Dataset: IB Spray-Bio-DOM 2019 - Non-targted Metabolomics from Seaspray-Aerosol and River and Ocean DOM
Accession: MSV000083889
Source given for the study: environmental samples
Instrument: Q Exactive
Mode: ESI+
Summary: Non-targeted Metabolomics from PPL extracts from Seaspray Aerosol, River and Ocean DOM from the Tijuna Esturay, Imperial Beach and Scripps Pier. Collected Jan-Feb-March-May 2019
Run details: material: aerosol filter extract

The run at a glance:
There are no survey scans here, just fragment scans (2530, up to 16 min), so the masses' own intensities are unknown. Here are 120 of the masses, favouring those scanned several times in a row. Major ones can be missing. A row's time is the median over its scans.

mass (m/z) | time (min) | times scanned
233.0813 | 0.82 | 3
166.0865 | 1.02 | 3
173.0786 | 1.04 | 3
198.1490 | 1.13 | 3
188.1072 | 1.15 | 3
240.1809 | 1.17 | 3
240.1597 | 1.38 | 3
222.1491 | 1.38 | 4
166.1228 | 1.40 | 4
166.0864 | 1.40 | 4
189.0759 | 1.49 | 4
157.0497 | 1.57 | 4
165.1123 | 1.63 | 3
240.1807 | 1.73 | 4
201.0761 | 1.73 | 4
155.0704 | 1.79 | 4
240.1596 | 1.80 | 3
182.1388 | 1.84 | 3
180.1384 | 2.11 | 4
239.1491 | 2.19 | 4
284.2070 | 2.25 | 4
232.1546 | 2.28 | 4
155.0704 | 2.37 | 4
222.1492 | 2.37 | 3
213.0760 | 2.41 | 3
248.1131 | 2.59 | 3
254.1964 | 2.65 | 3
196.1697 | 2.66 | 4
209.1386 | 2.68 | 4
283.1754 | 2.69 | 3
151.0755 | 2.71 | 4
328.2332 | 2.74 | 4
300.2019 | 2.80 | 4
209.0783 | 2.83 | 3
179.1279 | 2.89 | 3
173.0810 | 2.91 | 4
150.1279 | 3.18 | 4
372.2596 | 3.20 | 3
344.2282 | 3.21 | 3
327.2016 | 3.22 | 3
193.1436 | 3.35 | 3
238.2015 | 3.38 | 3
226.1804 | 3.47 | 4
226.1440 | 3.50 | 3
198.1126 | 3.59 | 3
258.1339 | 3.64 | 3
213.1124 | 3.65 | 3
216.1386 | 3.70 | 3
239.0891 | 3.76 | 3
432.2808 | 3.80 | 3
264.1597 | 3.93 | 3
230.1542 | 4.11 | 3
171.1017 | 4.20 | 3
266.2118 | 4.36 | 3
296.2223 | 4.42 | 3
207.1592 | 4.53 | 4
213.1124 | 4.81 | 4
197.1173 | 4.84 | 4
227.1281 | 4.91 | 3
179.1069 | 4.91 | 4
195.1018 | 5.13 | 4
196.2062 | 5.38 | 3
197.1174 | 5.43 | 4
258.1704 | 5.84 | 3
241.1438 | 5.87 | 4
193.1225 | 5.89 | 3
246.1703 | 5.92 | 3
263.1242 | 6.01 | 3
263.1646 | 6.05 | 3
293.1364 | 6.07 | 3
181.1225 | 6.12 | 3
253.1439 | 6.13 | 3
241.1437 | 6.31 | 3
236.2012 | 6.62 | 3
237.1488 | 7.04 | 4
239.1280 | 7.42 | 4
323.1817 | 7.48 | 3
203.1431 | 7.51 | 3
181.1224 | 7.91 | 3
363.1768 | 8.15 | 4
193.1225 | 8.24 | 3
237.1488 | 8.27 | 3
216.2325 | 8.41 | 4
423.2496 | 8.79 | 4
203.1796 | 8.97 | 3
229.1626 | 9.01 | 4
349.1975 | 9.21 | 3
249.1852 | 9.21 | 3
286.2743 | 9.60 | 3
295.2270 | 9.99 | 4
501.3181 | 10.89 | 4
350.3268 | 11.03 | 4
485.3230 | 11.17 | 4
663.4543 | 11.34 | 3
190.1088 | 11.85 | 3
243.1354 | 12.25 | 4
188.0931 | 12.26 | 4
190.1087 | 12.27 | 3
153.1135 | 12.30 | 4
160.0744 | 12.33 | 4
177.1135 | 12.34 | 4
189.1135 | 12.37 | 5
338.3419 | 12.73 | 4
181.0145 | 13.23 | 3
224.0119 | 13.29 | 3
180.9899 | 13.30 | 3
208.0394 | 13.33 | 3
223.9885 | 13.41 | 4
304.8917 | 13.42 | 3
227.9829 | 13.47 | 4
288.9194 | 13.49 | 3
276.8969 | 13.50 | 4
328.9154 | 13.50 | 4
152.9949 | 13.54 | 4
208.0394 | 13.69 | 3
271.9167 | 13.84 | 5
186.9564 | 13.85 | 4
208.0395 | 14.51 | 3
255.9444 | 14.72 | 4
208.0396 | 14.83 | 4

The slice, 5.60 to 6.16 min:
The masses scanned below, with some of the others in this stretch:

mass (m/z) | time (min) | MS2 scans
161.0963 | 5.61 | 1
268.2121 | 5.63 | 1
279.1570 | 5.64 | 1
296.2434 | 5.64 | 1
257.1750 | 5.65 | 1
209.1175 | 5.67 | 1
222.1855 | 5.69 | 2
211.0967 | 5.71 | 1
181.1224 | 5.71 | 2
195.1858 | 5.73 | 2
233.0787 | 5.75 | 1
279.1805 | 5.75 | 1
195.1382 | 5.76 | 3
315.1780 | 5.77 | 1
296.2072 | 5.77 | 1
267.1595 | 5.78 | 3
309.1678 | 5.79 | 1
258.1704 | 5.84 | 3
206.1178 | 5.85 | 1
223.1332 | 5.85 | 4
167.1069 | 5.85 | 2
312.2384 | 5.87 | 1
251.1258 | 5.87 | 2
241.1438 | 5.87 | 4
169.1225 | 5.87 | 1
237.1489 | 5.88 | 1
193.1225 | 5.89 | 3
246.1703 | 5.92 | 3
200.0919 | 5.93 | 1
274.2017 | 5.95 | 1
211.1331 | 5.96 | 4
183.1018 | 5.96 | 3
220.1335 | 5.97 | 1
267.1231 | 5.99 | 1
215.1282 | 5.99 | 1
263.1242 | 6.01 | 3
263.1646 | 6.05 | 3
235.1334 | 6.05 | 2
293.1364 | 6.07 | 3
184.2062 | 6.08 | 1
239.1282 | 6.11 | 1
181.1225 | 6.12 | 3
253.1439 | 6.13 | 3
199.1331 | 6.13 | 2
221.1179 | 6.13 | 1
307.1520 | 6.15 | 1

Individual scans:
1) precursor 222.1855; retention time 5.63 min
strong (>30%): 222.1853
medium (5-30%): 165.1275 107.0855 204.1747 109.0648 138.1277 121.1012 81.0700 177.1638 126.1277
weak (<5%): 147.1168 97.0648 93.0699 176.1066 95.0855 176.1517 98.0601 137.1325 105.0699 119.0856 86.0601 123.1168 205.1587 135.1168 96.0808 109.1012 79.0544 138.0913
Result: Likely formula C14H23NO ([M+H]+, ion C14H24NO+). Estimated probability 0.75.

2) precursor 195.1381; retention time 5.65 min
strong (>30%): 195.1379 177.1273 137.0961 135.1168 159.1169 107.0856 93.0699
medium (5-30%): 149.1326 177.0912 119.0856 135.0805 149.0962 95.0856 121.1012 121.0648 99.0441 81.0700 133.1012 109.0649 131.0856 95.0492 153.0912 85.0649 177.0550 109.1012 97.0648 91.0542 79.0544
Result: The ion is C12H19O2+. Estimated probability 1.00.

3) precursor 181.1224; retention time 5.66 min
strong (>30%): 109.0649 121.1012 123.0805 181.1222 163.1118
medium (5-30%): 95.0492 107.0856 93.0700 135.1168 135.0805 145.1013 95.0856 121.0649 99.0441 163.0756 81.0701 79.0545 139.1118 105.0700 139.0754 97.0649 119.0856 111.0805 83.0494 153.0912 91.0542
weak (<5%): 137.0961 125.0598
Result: The ion is C11H17O2+. Estimated probability 1.00.

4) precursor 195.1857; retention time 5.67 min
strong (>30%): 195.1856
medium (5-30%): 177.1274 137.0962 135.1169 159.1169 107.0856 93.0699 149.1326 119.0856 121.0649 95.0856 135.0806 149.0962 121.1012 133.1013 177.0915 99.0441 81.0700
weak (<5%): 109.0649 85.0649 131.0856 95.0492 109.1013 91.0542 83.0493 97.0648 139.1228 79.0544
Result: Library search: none. Formula: undetermined. Precursor loses C4H8 to 139.1228. Low-mass fragments fit 149.1326 C11H17+, 135.1169 C10H15+, 107.0856 C8H11+, 95.0856 C7H11+, 93.0699 C7H9+.

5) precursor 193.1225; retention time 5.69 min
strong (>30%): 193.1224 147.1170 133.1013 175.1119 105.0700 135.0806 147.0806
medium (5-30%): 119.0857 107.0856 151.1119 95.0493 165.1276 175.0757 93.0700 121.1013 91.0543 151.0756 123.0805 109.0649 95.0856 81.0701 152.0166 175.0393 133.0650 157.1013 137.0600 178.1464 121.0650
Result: The ion is C12H17O2+. Estimated probability 0.99.

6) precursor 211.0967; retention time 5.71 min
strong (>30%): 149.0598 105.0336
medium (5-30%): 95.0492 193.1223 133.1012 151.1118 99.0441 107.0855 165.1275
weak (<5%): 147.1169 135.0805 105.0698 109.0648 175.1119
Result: Tentatively 2-(2-Hydroxyethoxy)ethyl benzoate, O=C(OCCOCCO)c1ccccc1 (C11H14O4, [M+H]+). Estimated probability 0.56.
Chance of each structure for C11H14O4 [M+H]+: 0.56 2-(2-Hydroxyethoxy)ethyl benzoate, O=C(OCCOCCO)c1ccccc1 | 0.44 something else

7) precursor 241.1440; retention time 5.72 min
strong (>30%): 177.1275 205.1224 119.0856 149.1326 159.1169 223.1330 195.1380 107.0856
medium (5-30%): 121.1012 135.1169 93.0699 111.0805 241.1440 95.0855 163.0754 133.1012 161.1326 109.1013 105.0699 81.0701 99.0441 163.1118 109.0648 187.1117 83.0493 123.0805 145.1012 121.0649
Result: Assigned ions: 205.1224 C13H17O2+, 177.1275 C12H17O+, 119.0856 C9H11+. The ion is C13H21O4+. Estimated probability 1.00.

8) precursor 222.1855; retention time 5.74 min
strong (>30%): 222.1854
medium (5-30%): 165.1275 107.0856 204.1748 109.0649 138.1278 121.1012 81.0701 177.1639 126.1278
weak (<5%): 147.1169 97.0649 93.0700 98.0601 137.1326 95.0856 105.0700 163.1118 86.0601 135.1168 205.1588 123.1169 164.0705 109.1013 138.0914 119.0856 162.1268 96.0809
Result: Likely formula C14H23NO ([M+H]+, ion C14H24NO+). Estimated probability 0.75.

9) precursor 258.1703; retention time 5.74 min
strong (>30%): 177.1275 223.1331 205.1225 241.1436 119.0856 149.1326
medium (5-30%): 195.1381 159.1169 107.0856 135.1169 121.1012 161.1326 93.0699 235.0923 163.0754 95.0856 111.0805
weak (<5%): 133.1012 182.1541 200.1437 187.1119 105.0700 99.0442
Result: Likely formula C13H20O4 ([M+NH4]+, ion C13H24NO4+). Estimated probability 0.95.

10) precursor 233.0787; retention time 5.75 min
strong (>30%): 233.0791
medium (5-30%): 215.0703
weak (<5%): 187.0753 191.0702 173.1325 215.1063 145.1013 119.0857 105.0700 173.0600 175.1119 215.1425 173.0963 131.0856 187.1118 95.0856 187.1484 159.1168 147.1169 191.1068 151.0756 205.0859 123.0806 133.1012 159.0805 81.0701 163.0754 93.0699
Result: Comes out with scan 6, and together they fit one molecule, C11H14O4, as [M+H]+ there and [M+Na]+ here. The ion is then C11H14NaO4+.

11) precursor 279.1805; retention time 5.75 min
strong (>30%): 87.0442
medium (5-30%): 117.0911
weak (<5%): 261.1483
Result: Likely formula C13H26O6 ([M+H]+, ion C13H27O6+). Estimated probability 0.81.

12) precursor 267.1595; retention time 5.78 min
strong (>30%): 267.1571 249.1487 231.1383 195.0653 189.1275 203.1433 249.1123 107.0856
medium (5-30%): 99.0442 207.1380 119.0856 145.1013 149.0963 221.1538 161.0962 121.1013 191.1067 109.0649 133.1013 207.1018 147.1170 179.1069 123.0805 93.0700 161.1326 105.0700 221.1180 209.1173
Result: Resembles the [M+H-H2O]+ spectrum of artemisinin (CC1CCC2C(C)C(=O)OC3OC4(C)CCC1C32OO4, m/z 265.1434); the precursor differs by +H2. That gives C15H23O4+. The scaffold is a hypothesis.

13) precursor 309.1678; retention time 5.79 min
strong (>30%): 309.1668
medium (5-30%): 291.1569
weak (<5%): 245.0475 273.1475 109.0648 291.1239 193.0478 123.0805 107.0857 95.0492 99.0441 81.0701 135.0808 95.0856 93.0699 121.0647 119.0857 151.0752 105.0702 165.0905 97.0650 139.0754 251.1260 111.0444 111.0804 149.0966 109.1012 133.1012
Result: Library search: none. Ranked ion formulas (unconfirmed): C15H26NaO5+ 0.57. If right, neutral C15H26O5, [M+Na]+. Assuming C15H26NaO5+: assigned product ions: 291.1569 C15H24NaO4+, 109.0648 C7H9O+. Precursor loses H2O to 291.1569.

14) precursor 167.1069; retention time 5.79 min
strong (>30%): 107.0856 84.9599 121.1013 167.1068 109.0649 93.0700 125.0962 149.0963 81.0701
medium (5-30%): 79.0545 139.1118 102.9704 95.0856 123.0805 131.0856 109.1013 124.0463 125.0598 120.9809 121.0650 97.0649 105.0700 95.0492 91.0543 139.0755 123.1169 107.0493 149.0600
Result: Fragments: 109.0649 C7H9O+, 107.0856 C8H11+, 93.0700 C7H9+. The ion is C10H15O2+. Estimated probability 1.00.

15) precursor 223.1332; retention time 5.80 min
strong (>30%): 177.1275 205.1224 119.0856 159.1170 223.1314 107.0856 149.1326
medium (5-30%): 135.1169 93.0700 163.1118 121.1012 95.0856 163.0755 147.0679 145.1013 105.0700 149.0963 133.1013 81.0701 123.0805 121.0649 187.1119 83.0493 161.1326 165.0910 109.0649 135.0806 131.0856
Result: Appears at about the same time as scan 9, and the two masses fit one molecule, C13H20O4, as [M+NH4]+ there and [M+H-H2O]+ here. The ion is then C13H19O3+.

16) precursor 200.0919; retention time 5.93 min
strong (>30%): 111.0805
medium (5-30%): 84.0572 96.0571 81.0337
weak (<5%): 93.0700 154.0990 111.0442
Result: Fragment formulas: 111.0805 C7H11O+, 81.0337 C5H5O+. The ion is C9H14NO4+. Estimated probability 0.99.

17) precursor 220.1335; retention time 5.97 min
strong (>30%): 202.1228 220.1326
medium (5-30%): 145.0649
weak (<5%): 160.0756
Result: Peaks explained: 202.1228 C13H16NO+, 145.0649 C10H9O+. Likely formula C13H17NO2 ([M+H]+, ion C13H18NO2+). Estimated probability 0.92.

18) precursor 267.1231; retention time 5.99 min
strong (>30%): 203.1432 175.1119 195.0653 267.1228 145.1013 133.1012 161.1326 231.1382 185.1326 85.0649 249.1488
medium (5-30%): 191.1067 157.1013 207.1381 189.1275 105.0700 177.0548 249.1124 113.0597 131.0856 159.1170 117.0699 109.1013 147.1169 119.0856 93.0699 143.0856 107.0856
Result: The ion is C14H19O5+. Estimated probability 0.94.

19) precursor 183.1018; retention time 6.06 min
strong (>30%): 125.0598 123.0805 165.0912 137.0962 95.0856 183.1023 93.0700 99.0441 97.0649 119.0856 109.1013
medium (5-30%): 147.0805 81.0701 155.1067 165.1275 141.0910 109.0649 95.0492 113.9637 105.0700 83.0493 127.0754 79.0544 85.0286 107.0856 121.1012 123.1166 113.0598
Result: The ion is C10H15O3+. Estimated probability 1.00.

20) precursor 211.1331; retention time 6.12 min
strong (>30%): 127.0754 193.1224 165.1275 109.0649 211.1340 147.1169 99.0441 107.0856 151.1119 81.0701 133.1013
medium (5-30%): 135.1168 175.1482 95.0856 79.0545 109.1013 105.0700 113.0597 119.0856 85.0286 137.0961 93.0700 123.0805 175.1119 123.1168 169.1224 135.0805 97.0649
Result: Assigned product ions: 193.1224 C12H17O2+, 127.0754 C7H11O2+. The ion is C12H19O3+. Estimated probability 1.00.

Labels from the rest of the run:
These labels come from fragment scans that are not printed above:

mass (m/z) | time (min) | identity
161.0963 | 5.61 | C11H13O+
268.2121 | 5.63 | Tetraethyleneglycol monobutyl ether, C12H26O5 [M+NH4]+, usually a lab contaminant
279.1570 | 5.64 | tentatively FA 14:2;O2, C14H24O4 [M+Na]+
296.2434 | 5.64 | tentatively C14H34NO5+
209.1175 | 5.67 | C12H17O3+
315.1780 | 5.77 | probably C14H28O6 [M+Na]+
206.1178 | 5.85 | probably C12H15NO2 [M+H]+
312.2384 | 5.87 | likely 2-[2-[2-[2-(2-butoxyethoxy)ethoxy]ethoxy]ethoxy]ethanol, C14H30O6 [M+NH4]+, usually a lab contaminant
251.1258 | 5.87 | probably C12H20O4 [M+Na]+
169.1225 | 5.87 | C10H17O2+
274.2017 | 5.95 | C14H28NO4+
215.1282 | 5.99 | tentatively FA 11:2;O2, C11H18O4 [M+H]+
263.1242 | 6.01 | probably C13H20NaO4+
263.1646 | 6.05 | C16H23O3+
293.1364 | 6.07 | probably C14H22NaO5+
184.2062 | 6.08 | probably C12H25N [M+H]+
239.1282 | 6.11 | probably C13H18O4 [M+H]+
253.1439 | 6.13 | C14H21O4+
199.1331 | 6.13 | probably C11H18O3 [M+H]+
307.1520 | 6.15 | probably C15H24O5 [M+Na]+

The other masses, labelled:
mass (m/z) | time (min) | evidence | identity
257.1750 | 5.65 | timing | probably [M+H]+ of the molecule that gives 279.1570 (tentatively FA 14:2;O2)
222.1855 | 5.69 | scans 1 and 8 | probably C14H23NO [M+H]+
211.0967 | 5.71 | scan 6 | tentatively 2-(2-Hydroxyethoxy)ethyl benzoate, C11H14O4 [M+H]+, usually a lab contaminant
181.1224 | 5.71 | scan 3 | C11H17O2+
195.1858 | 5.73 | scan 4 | unassigned
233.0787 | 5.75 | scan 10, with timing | probably [M+Na]+ of the molecule that gives 211.0967 (tentatively 2-(2-Hydroxyethoxy)ethyl benzoate), usually a lab contaminant
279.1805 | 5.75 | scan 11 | probably C13H26O6 [M+H]+
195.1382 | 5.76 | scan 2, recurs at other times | C12H19O2+ (perhaps background, or a peak's tail)
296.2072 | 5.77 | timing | probably [M+NH4]+ of the molecule that gives 279.1805 (C13H26O6)
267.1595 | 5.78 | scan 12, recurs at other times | C15H23O4+ (perhaps background, or a peak's tail)
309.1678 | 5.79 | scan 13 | unassigned
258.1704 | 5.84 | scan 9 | probably C13H20O4 [M+NH4]+
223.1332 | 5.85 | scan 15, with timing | probably [M+H-H2O]+ of the molecule that gives 258.1704 (C13H20O4)
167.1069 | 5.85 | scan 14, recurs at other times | C10H15O2+ (perhaps background, or a peak's tail)
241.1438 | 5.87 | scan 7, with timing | probably [M+H]+ of the molecule that gives 258.1704 (C13H20O4)
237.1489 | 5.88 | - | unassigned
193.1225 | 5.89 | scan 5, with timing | probably [M+H-2H2O]+ of the molecule that gives 251.1258 (C12H20O4)
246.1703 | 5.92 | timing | probably [M+NH4]+ of the molecule that gives 251.1258 (C12H20O4)
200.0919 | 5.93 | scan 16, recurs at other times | C9H14NO4+ (perhaps background, or a peak's tail)
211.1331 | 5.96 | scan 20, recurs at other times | C12H19O3+ (perhaps background, or a peak's tail)
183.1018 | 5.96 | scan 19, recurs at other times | C10H15O3+ (perhaps background, or a peak's tail)
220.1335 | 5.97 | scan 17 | probably C13H17NO2 [M+H]+
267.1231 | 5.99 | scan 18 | C14H19O5+
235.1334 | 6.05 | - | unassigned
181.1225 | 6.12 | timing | probably [M+H-H2O]+ of the molecule that gives 199.1331 (C11H18O3)
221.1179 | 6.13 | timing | probably [M+H-H2O]+ of the molecule that gives 239.1282 (C13H18O4)

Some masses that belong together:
- At 5.64 min, 2 masses probably come from one molecule, tentatively FA 14:2;O2 (C14H24O4): 279.1570 [M+Na]+ and 257.1750 [M+H]+.
- At 5.71 min, 2 masses probably come from one molecule, tentatively 2-(2-Hydroxyethoxy)ethyl benzoate (C11H14O4), usually a lab contaminant: 211.0967 [M+H]+ and 233.0787 [M+Na]+.
- At 5.75 min, 2 masses probably come from one molecule, C13H26O6: 279.1805 [M+H]+ and 296.2072 [M+NH4]+.
- At 5.84 min, 3 masses probably come from one molecule, C13H20O4: 258.1704 [M+NH4]+, 241.1438 [M+H]+ and 223.1332 [M+H-H2O]+.
- At 5.87 min, 3 masses probably come from one molecule, C12H20O4: 251.1258 [M+Na]+, 246.1703 [M+NH4]+ and 193.1225 [M+H-2H2O]+.
- At 6.11 min, 2 masses probably come from one molecule, C13H18O4: 239.1282 [M+H]+ and 221.1179 [M+H-H2O]+.
- At 6.13 min, 2 masses probably come from one molecule, C11H18O3: 199.1331 [M+H]+ and 181.1225 [M+H-H2O]+.